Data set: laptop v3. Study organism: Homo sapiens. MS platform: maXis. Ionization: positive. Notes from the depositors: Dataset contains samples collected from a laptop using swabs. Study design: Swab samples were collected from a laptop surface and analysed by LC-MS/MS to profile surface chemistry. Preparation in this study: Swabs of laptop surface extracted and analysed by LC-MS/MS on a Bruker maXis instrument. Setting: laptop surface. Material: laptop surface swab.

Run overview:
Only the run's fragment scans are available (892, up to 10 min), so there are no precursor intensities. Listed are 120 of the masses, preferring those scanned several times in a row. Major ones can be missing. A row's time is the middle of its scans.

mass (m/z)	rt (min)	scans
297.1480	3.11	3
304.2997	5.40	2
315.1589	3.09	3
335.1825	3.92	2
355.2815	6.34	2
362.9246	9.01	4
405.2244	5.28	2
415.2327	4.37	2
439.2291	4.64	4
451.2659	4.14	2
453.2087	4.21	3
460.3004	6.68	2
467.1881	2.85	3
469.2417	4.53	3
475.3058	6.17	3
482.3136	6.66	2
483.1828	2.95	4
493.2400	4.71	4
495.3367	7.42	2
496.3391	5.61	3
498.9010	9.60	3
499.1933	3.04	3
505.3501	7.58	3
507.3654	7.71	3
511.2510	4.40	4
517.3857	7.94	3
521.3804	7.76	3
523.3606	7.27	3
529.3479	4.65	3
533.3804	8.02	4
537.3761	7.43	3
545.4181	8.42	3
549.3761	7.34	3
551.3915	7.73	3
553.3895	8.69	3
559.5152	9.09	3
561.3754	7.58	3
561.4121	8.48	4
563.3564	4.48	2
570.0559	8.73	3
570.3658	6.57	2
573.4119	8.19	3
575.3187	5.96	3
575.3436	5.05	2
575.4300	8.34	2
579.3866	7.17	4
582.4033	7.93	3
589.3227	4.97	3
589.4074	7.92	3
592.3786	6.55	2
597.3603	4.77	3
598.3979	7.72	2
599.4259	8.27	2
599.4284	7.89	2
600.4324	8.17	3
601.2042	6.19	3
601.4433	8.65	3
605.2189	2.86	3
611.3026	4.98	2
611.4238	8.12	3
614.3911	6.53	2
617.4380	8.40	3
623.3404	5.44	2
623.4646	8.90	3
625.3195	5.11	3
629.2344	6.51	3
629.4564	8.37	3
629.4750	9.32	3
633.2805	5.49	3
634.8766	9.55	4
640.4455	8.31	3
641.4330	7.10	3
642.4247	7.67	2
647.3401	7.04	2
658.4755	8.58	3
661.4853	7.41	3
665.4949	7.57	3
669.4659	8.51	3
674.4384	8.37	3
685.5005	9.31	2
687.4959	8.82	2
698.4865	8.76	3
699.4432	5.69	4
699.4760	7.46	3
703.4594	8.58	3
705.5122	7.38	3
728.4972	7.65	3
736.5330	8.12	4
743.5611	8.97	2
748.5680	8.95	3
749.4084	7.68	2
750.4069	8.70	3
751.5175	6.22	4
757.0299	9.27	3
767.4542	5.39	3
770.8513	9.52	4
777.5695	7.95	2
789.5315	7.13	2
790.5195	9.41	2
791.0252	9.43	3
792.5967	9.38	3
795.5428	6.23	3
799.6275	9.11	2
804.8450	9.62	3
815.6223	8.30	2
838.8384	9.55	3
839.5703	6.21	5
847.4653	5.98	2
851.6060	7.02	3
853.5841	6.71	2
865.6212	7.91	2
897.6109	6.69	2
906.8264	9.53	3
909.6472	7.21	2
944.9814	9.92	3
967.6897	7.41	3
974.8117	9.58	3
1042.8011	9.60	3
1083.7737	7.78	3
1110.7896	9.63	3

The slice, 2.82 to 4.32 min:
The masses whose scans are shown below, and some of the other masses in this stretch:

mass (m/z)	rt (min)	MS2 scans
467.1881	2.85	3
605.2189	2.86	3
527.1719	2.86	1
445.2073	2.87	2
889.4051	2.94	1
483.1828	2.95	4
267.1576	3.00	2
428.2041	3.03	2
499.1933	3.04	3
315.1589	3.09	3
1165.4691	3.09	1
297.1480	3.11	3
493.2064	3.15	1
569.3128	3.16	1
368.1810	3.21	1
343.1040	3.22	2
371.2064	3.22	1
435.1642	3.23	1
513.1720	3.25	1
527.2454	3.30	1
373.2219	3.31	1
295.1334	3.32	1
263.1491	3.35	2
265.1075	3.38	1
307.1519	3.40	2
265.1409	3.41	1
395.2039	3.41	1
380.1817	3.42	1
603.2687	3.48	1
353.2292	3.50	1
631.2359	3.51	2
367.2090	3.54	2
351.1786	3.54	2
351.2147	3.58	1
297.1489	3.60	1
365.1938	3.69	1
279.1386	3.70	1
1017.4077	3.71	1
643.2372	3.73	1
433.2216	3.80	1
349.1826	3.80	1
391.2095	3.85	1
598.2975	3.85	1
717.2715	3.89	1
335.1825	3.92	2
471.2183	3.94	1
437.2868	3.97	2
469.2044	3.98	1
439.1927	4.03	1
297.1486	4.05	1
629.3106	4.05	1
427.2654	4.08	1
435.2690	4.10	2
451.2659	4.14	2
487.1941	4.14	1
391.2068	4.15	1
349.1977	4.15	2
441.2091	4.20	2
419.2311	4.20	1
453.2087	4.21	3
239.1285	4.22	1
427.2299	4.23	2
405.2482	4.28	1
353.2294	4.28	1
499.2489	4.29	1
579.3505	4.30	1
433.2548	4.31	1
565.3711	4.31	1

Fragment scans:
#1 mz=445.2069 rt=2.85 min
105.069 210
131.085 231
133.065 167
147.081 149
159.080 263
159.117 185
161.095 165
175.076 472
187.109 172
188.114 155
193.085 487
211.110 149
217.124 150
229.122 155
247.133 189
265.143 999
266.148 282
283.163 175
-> C21H32O10, [M+H]+: CC(C=CC1(O)C2(C)COC1(C)CC(OC1OC(CO)C(O)C(O)C1O)C2)=CC(=O)O or an isomer (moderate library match).
Assigned peaks: 105.069 = C8H9+; 131.085 = C10H11+; 133.065 = C9H9O+; 147.081 = C10H11O+; 159.080 = C11H11O+; 159.117 = C12H15+; 161.095 = C11H13O+; 175.076 = C11H11O2+; 193.085 = C11H13O3+; 229.122 = C15H17O2+; 247.133 = C15H19O3+ (C6H14O7 lost); 265.143 = C15H21O4+ (C6H12O6 lost)

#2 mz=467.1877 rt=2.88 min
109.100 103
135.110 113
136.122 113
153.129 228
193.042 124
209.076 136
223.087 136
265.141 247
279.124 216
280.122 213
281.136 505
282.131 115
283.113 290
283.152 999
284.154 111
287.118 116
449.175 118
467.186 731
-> Elutes with scan 1, and the two masses fit one molecule, C21H32O10, as [M+H]+ there and [M+Na]+ here. From this scan alone: [M+Na]+ of C21H32O10; a weak lead is dihydrophaseic acid 4-O-glucoside, CC(C=CC1(O)C2(C)COC1(C)CC(OC1OC(CO)C(O)C(O)C1O)C2)=CC(=O)O or something close to it. This ion alone may not settle the call. (p = 0.70).
Assigned peaks: 265.141 = C13H22NaO4+; 279.124 = C15H19O5+ (C6H13NaO5 lost); 281.136 = C13H22NaO5+ (C8H10O5 lost); 283.113 = C12H20NaO6+ (C9H12O4 lost); 467.186 = C21H32NaO10+ precursor

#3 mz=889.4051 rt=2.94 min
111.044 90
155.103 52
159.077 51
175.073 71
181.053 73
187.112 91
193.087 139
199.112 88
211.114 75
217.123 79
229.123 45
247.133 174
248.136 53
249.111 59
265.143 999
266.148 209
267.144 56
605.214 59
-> Appears at about the same time as scan 1, and the two masses fit one molecule, C21H32O10, as [M+H]+ there and [2M+H]+ here. From this scan alone: [2M+H]+ of C21H32O10; a weak lead is dihydrophaseic acid 4-O-glucoside, CC(C=CC1(O)C2(C)COC1(C)CC(OC1OC(CO)C(O)C(O)C1O)C2)=CC(=O)O or something close to it. This ion alone may not settle the call. (p = 0.64).
Assigned peaks: 111.044 = C6H7O2+; 187.112 = C13H15O+; 193.087 = C11H13O3+; 199.112 = C14H15O+; 217.123 = C14H17O2+; 229.123 = C15H17O2+; 247.133 = C15H19O3+; 249.111 = C14H17O4+; 265.143 = C15H21O4+; 267.144 = C11H23O7+

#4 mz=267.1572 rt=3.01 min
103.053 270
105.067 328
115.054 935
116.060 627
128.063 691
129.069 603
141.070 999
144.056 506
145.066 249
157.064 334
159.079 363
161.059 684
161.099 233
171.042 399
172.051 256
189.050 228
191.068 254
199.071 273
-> Best ion formula, uncertain: C15H23O4+. A better scan would help confirm this. Much of the strong signal is not assigned to this ion.

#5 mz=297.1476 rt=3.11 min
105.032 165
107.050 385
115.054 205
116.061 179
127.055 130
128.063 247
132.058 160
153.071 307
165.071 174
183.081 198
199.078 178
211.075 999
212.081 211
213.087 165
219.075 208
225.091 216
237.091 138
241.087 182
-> Best ion formula, uncertain: C19H21O3+. (p = 0.88).
Assigned peaks: 107.050 = C7H7O+ (C12H14O2 lost); 115.054 = C9H7+ (C10H14O3 lost); 127.055 = C10H7+ (C9H14O3 lost); 153.071 = C12H9+ (C7H12O3 lost); 165.071 = C13H9+ (C6H12O3 lost); 183.081 = C13H11O+ (C6H10O2 lost); 211.075 = C14H11O2+ (C5H10O lost); 225.091 = C15H13O2+ (C4H8O lost); 237.091 = C16H13O2+ (C3H8O lost); 241.087 = C15H13O3+ (C4H8 lost)

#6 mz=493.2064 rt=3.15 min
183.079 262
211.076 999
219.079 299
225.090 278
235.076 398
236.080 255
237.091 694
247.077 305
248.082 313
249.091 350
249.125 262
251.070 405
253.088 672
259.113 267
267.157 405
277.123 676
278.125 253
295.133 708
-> Best ion formula, uncertain: C25H33O10+.

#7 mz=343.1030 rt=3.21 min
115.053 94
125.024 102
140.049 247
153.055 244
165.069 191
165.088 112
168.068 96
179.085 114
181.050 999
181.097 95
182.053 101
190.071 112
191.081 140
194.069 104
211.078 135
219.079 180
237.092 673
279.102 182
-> Ion formula C15H19O9+; adduct and structure open. A better scan would help confirm this. Much of the strong signal is not assigned to this ion.

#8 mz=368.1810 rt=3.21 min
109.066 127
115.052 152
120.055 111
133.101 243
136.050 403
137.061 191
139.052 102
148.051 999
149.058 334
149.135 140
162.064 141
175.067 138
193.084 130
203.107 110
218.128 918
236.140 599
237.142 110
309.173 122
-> Best ion formula, uncertain: C17H26N3O6+. (p = 0.63).
Assigned peaks: 109.066 = C7H9O+; 120.055 = C6H6N3+; 133.101 = C10H13+; 136.050 = C6H6N3O+; 148.051 = C7H6N3O+; 149.058 = C7H7N3O+•; 193.084 = C9H11N3O2+•; 203.107 = C13H15O2+ (C4H11N3O4 lost); 218.128 = C12H16N3O+ (C5H10O5 lost); 236.140 = C12H18N3O2+ (C5H8O4 lost)

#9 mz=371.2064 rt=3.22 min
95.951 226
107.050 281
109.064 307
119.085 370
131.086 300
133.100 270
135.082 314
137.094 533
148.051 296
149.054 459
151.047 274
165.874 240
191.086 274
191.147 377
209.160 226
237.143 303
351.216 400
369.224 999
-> Best ion formula, uncertain: C19H31O7+. Much of the strong signal is not assigned to this ion.

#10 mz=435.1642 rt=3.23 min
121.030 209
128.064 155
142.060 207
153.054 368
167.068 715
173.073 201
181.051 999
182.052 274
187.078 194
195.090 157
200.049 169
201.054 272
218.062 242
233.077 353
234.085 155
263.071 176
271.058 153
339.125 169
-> Best ion formula, uncertain: C22H27O9+. A better scan would help confirm this. Much of the strong signal is not assigned to this ion.

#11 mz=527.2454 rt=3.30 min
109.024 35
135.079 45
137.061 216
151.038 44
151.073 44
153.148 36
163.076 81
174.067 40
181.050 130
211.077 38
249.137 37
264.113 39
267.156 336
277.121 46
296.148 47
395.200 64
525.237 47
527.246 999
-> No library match. Formula: undetermined. Fragments with one fitting formula: 137.061 C8H9O2+.

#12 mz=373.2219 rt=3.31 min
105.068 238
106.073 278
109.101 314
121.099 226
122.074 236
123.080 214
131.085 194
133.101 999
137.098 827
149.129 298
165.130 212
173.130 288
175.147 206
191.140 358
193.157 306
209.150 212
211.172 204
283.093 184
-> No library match. Formula: undetermined. Losses from the precursor: C6H12O6 to 193.157. Fragments with one fitting formula: 133.101 C10H13+, 131.085 C10H11+, 109.101 C8H13+.

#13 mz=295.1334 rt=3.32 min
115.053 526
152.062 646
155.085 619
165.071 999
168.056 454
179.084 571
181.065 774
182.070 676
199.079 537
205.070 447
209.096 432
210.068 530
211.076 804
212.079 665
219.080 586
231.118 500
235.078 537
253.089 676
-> Best ion formula, uncertain: C19H19O3+.

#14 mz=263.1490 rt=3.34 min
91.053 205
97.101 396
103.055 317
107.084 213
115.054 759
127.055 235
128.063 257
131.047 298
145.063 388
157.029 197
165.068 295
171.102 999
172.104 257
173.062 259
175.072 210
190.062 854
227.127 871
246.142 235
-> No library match. Formula: undetermined. Losses from the precursor: 2 H2O to 227.127. Fragments with one fitting formula: 171.102 C9H15O3+, 97.101 C7H13+.

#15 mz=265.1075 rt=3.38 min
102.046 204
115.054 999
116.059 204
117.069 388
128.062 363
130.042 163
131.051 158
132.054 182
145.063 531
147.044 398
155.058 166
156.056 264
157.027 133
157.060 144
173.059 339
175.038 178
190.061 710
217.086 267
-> Likely formula C14H16O5 ([M+H]+, ion C14H17O5+). (p = 0.76).
Possible structures for C14H16O5 [M+H]+ (probability): COC(=O)C=CC=Cc1cc(OC)c(O)c(OC)c1 0.10; none of these 0.90
Assigned peaks: 102.046 = C8H6+•; 115.054 = C9H7+ (C5H10O5 lost); 117.069 = C9H9+ (C5H8O5 lost); 128.062 = C10H8+•; 130.042 = C9H6O+•; 147.044 = C9H7O2+ (C5H10O3 lost); 156.056 = C11H8O+•; 173.059 = C11H9O2+ (C3H8O3 lost); 217.086 = C13H13O3+ (CH4O2 lost)

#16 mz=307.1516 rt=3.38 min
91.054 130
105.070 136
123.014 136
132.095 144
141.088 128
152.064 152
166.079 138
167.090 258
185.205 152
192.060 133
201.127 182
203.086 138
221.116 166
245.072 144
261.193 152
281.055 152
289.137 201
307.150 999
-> Best ion formula, uncertain: C15H24NaO5+. Much of the strong signal is not assigned to this ion.

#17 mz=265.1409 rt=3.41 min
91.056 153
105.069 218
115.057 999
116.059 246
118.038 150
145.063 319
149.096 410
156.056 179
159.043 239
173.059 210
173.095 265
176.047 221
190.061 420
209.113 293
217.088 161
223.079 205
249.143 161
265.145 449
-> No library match. Formula: undetermined.

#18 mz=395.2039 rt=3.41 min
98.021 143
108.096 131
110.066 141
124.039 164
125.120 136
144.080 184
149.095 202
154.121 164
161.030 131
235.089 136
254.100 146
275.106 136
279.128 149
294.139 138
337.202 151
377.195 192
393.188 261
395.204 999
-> Ion formula C19H32NaO7+; adduct and structure open. This ion alone may not settle the call. Much of the strong signal is not assigned to this ion.

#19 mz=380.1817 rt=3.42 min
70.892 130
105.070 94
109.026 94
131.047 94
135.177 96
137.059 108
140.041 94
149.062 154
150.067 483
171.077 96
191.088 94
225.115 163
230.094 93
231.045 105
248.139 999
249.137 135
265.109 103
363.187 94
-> Likely formula C18H25N3O6 ([M+H]+, ion C18H26N3O6+). (p = 0.80).
Possible structures for C18H25N3O6 [M+H]+ (probability): CCCCCC(=O)Cc1cnc2ccn(C3OC(CO)C(O)C3O)c(=O)n12 0.37; none of these 0.63
Assigned peaks: 105.070 = C8H9+; 137.059 = C8H9O2+; 150.067 = C7H8N3O+; 171.077 = C7H11N2O3+; 225.115 = C15H15NO+•; 248.139 = C13H18N3O2+ (C5H8O4 lost); 249.137 = C14H19NO3+•; 265.109 = C17H15NO2+•

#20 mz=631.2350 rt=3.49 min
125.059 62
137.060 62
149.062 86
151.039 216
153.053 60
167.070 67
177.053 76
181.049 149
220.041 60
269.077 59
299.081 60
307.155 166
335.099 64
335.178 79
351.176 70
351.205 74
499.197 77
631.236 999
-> Best ion formula, uncertain: C30H40NaO13+. (p = 0.53).
Assigned peaks: 137.060 = C8H9O2+; 151.039 = C8H7O3+; 153.053 = C6H10NaO3+; 167.070 = C9H11O3+; 177.053 = C10H9O3+; 181.049 = C9H9O4+; 269.077 = C14H14NaO4+; 307.155 = C17H23O5+; 335.099 = C13H19O10+; 351.176 = C17H28NaO6+; 499.197 = C27H31O9+; 631.236 = C30H40NaO13+ precursor

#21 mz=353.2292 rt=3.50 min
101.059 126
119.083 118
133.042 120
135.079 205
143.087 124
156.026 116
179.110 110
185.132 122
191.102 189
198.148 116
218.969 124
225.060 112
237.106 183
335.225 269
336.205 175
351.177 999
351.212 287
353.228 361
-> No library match. Formula: undetermined.

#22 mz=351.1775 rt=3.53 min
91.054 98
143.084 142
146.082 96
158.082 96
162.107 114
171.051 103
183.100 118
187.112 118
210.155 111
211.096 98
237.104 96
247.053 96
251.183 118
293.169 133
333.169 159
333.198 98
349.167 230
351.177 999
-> Best ion formula, uncertain: C17H28NaO6+. A better scan would help confirm this.

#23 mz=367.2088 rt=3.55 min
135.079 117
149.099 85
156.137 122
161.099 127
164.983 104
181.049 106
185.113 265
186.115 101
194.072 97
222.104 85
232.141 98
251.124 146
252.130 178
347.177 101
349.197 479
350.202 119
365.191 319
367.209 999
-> Best ion formula, uncertain: C18H32NaO6+.

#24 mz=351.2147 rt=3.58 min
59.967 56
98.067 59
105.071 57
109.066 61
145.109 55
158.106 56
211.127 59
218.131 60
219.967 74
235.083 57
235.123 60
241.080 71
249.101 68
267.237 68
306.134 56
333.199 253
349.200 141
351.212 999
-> Best ion formula, uncertain: C18H32NaO5+. The call may need more than this one scan.

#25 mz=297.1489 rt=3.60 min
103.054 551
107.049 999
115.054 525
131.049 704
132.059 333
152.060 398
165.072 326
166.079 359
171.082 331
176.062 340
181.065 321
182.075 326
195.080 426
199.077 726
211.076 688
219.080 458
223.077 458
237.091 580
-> Best ion formula, uncertain: C19H21O3+. (p = 0.90).
Possible structures for C19H20O3 [M+H]+ (probability): C=CCc1ccc2c(c1)C1(C=CC(=O)C=C1)CC(OCC)O2 0.09; CC(C)C=Cc1c(O)cc(C=Cc2ccc(O)cc2)cc1O 0.04; none of these 0.87
Assigned peaks: 103.054 = C8H7+ (C11H14O3 lost); 107.049 = C7H7O+ (C12H14O2 lost); 115.054 = C9H7+ (C10H14O3 lost); 131.049 = C9H7O+ (C10H14O2 lost); 176.062 = C14H8+•; 181.065 = C13H9O+ (C6H12O2 lost); 195.080 = C14H11O+ (C5H10O2 lost); 211.076 = C14H11O2+ (C5H10O lost); 219.080 = C16H11O+; 237.091 = C16H13O2+ (C3H8O lost)

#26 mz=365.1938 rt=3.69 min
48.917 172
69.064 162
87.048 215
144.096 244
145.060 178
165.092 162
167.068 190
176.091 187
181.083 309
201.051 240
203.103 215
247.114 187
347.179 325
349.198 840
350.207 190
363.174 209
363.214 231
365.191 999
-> Best ion formula, uncertain: C18H30NaO6+. Much of the strong signal is not assigned to this ion.

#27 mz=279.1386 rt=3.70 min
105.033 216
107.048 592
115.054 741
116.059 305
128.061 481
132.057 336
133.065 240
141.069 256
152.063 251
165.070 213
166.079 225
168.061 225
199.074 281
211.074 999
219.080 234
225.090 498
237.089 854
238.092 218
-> Likely formula C19H18O2 ([M+H]+, ion C19H19O2+). (p = 0.75).
Possible structures for C19H18O2 [M+H]+ (probability): Oc1ccc2cc1Oc1ccc(cc1)CCC=CC=CC2 0.10; none of these 0.90
Assigned peaks: 105.033 = C7H5O+ (C12H14O lost); 107.048 = C7H7O+ (C12H12O lost); 115.054 = C9H7+ (C10H12O2 lost); 128.061 = C10H8+•; 132.057 = C9H8O+•; 133.065 = C9H9O+ (C10H10O lost); 141.069 = C11H9+ (C8H10O2 lost); 152.063 = C12H8+•; 165.070 = C13H9+ (C6H10O2 lost); 199.074 = C13H11O2+ (C6H8 lost); 211.074 = C14H11O2+ (C5H8 lost); 219.080 = C16H11O+ (C3H8O lost); 225.090 = C15H13O2+ (C4H6 lost)

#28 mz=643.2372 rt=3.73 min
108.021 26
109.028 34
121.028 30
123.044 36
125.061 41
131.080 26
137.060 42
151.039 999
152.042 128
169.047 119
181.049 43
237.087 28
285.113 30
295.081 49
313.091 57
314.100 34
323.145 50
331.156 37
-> Best ion formula, uncertain: C33H39O13+. (p = 0.70).
Assigned peaks: 125.061 = C7H9O2+; 137.060 = C8H9O2+; 151.039 = C8H7O3+; 181.049 = C9H9O4+; 295.081 = C14H15O7+; 313.091 = C14H17O8+; 323.145 = C24H19O+

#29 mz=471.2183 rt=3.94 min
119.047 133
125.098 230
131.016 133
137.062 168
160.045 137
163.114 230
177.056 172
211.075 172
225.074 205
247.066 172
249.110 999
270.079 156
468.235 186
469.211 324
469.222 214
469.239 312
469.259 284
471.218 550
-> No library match. Formula: undetermined.

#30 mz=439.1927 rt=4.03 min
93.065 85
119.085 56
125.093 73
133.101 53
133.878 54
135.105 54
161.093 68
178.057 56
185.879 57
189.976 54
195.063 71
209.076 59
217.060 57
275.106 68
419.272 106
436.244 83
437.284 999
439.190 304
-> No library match. Formula: undetermined. Fragments with one fitting formula: 133.101 C10H13+, 119.085 C9H11+.

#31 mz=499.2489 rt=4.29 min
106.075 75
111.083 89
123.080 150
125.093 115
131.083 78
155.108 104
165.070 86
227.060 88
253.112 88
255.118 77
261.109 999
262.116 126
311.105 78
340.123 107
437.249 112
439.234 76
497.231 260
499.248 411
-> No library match. Formula: undetermined. Fragments with one fitting formula: 155.108 C9H15O2+.

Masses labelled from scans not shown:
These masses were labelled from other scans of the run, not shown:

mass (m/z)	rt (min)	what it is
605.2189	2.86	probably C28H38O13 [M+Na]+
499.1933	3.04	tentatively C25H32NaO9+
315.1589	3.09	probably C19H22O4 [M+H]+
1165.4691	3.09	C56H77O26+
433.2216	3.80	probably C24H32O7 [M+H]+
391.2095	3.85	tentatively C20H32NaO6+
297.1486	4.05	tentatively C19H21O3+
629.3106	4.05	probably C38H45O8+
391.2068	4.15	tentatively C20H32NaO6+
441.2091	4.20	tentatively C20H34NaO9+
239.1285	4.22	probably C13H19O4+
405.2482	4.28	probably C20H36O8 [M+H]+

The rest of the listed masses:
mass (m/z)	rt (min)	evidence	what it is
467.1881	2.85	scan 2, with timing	tentatively dihydrophaseic acid 4-O-glucoside or an isomer, C21H32O10 [M+Na]+, though it may just be [M+Na]+ of the molecule that gives 445.2073 (C21H32O10)
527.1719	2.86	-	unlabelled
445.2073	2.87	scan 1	tentatively CC(C=CC1(O)C2(C)COC1(C)CC(OC1OC(CO)C(O)C(O)C1O)C2)=CC(=O)O or an isomer, C21H32O10 [M+H]+
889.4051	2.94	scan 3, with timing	tentatively dihydrophaseic acid 4-O-glucoside or an isomer, C21H32O10 [2M+H]+, though it may just be [2M+H]+ of the molecule that gives 445.2073 (C21H32O10)
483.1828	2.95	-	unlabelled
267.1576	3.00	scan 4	tentatively C15H23O4+ (the spectrum may be mixed)
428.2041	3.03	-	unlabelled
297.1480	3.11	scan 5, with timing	probably [M+H-H2O]+ of the molecule that gives 315.1589 (C19H22O4)
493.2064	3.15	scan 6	tentatively C25H33O10+
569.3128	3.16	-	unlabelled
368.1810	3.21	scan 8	tentatively C17H26N3O6+
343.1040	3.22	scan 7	probably C15H19O9+ (the spectrum may be mixed)
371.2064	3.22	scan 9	tentatively C19H31O7+ (the spectrum may be mixed)
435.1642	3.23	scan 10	tentatively C22H27O9+ (the spectrum may be mixed)
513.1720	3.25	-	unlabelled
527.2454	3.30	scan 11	unlabelled
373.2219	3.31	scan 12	unlabelled
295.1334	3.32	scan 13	tentatively C19H19O3+
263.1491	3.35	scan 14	unlabelled
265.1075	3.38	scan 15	probably C14H16O5 [M+H]+
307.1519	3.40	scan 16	tentatively C15H24NaO5+ (the spectrum may be mixed)
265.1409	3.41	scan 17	unlabelled
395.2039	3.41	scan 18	probably C19H32NaO7+ (the spectrum may be mixed)
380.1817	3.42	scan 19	probably C18H25N3O6 [M+H]+
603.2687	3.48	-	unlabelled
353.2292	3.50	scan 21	unlabelled
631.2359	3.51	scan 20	tentatively C30H40NaO13+
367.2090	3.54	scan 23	tentatively C18H32NaO6+
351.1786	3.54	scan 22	tentatively C17H28NaO6+
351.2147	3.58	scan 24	tentatively C18H32NaO5+
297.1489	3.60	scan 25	tentatively C19H21O3+
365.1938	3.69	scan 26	tentatively C18H30NaO6+ (the spectrum may be mixed)
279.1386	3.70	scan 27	probably C19H18O2 [M+H]+
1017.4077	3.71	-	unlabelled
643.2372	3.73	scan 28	tentatively C33H39O13+
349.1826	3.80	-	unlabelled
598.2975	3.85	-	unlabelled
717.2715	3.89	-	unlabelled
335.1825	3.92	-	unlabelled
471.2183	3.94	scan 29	unlabelled
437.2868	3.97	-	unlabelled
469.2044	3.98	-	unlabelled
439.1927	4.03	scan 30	unlabelled
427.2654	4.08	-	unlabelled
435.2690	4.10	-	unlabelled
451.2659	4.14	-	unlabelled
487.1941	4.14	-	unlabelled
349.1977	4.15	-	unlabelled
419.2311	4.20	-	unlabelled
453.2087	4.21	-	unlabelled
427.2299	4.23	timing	probably [M+Na]+ of the molecule that gives 405.2482 (C20H36O8)
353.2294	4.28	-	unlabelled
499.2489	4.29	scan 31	unlabelled
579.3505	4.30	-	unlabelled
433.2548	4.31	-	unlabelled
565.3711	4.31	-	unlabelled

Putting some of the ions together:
- At 3.09 min, 2 masses probably come from one molecule, C19H22O4: 315.1589 [M+H]+ and 297.1480 [M+H-H2O]+.
- At 4.28 min, 2 masses probably come from one molecule, C20H36O8: 405.2482 [M+H]+ and 427.2299 [M+Na]+.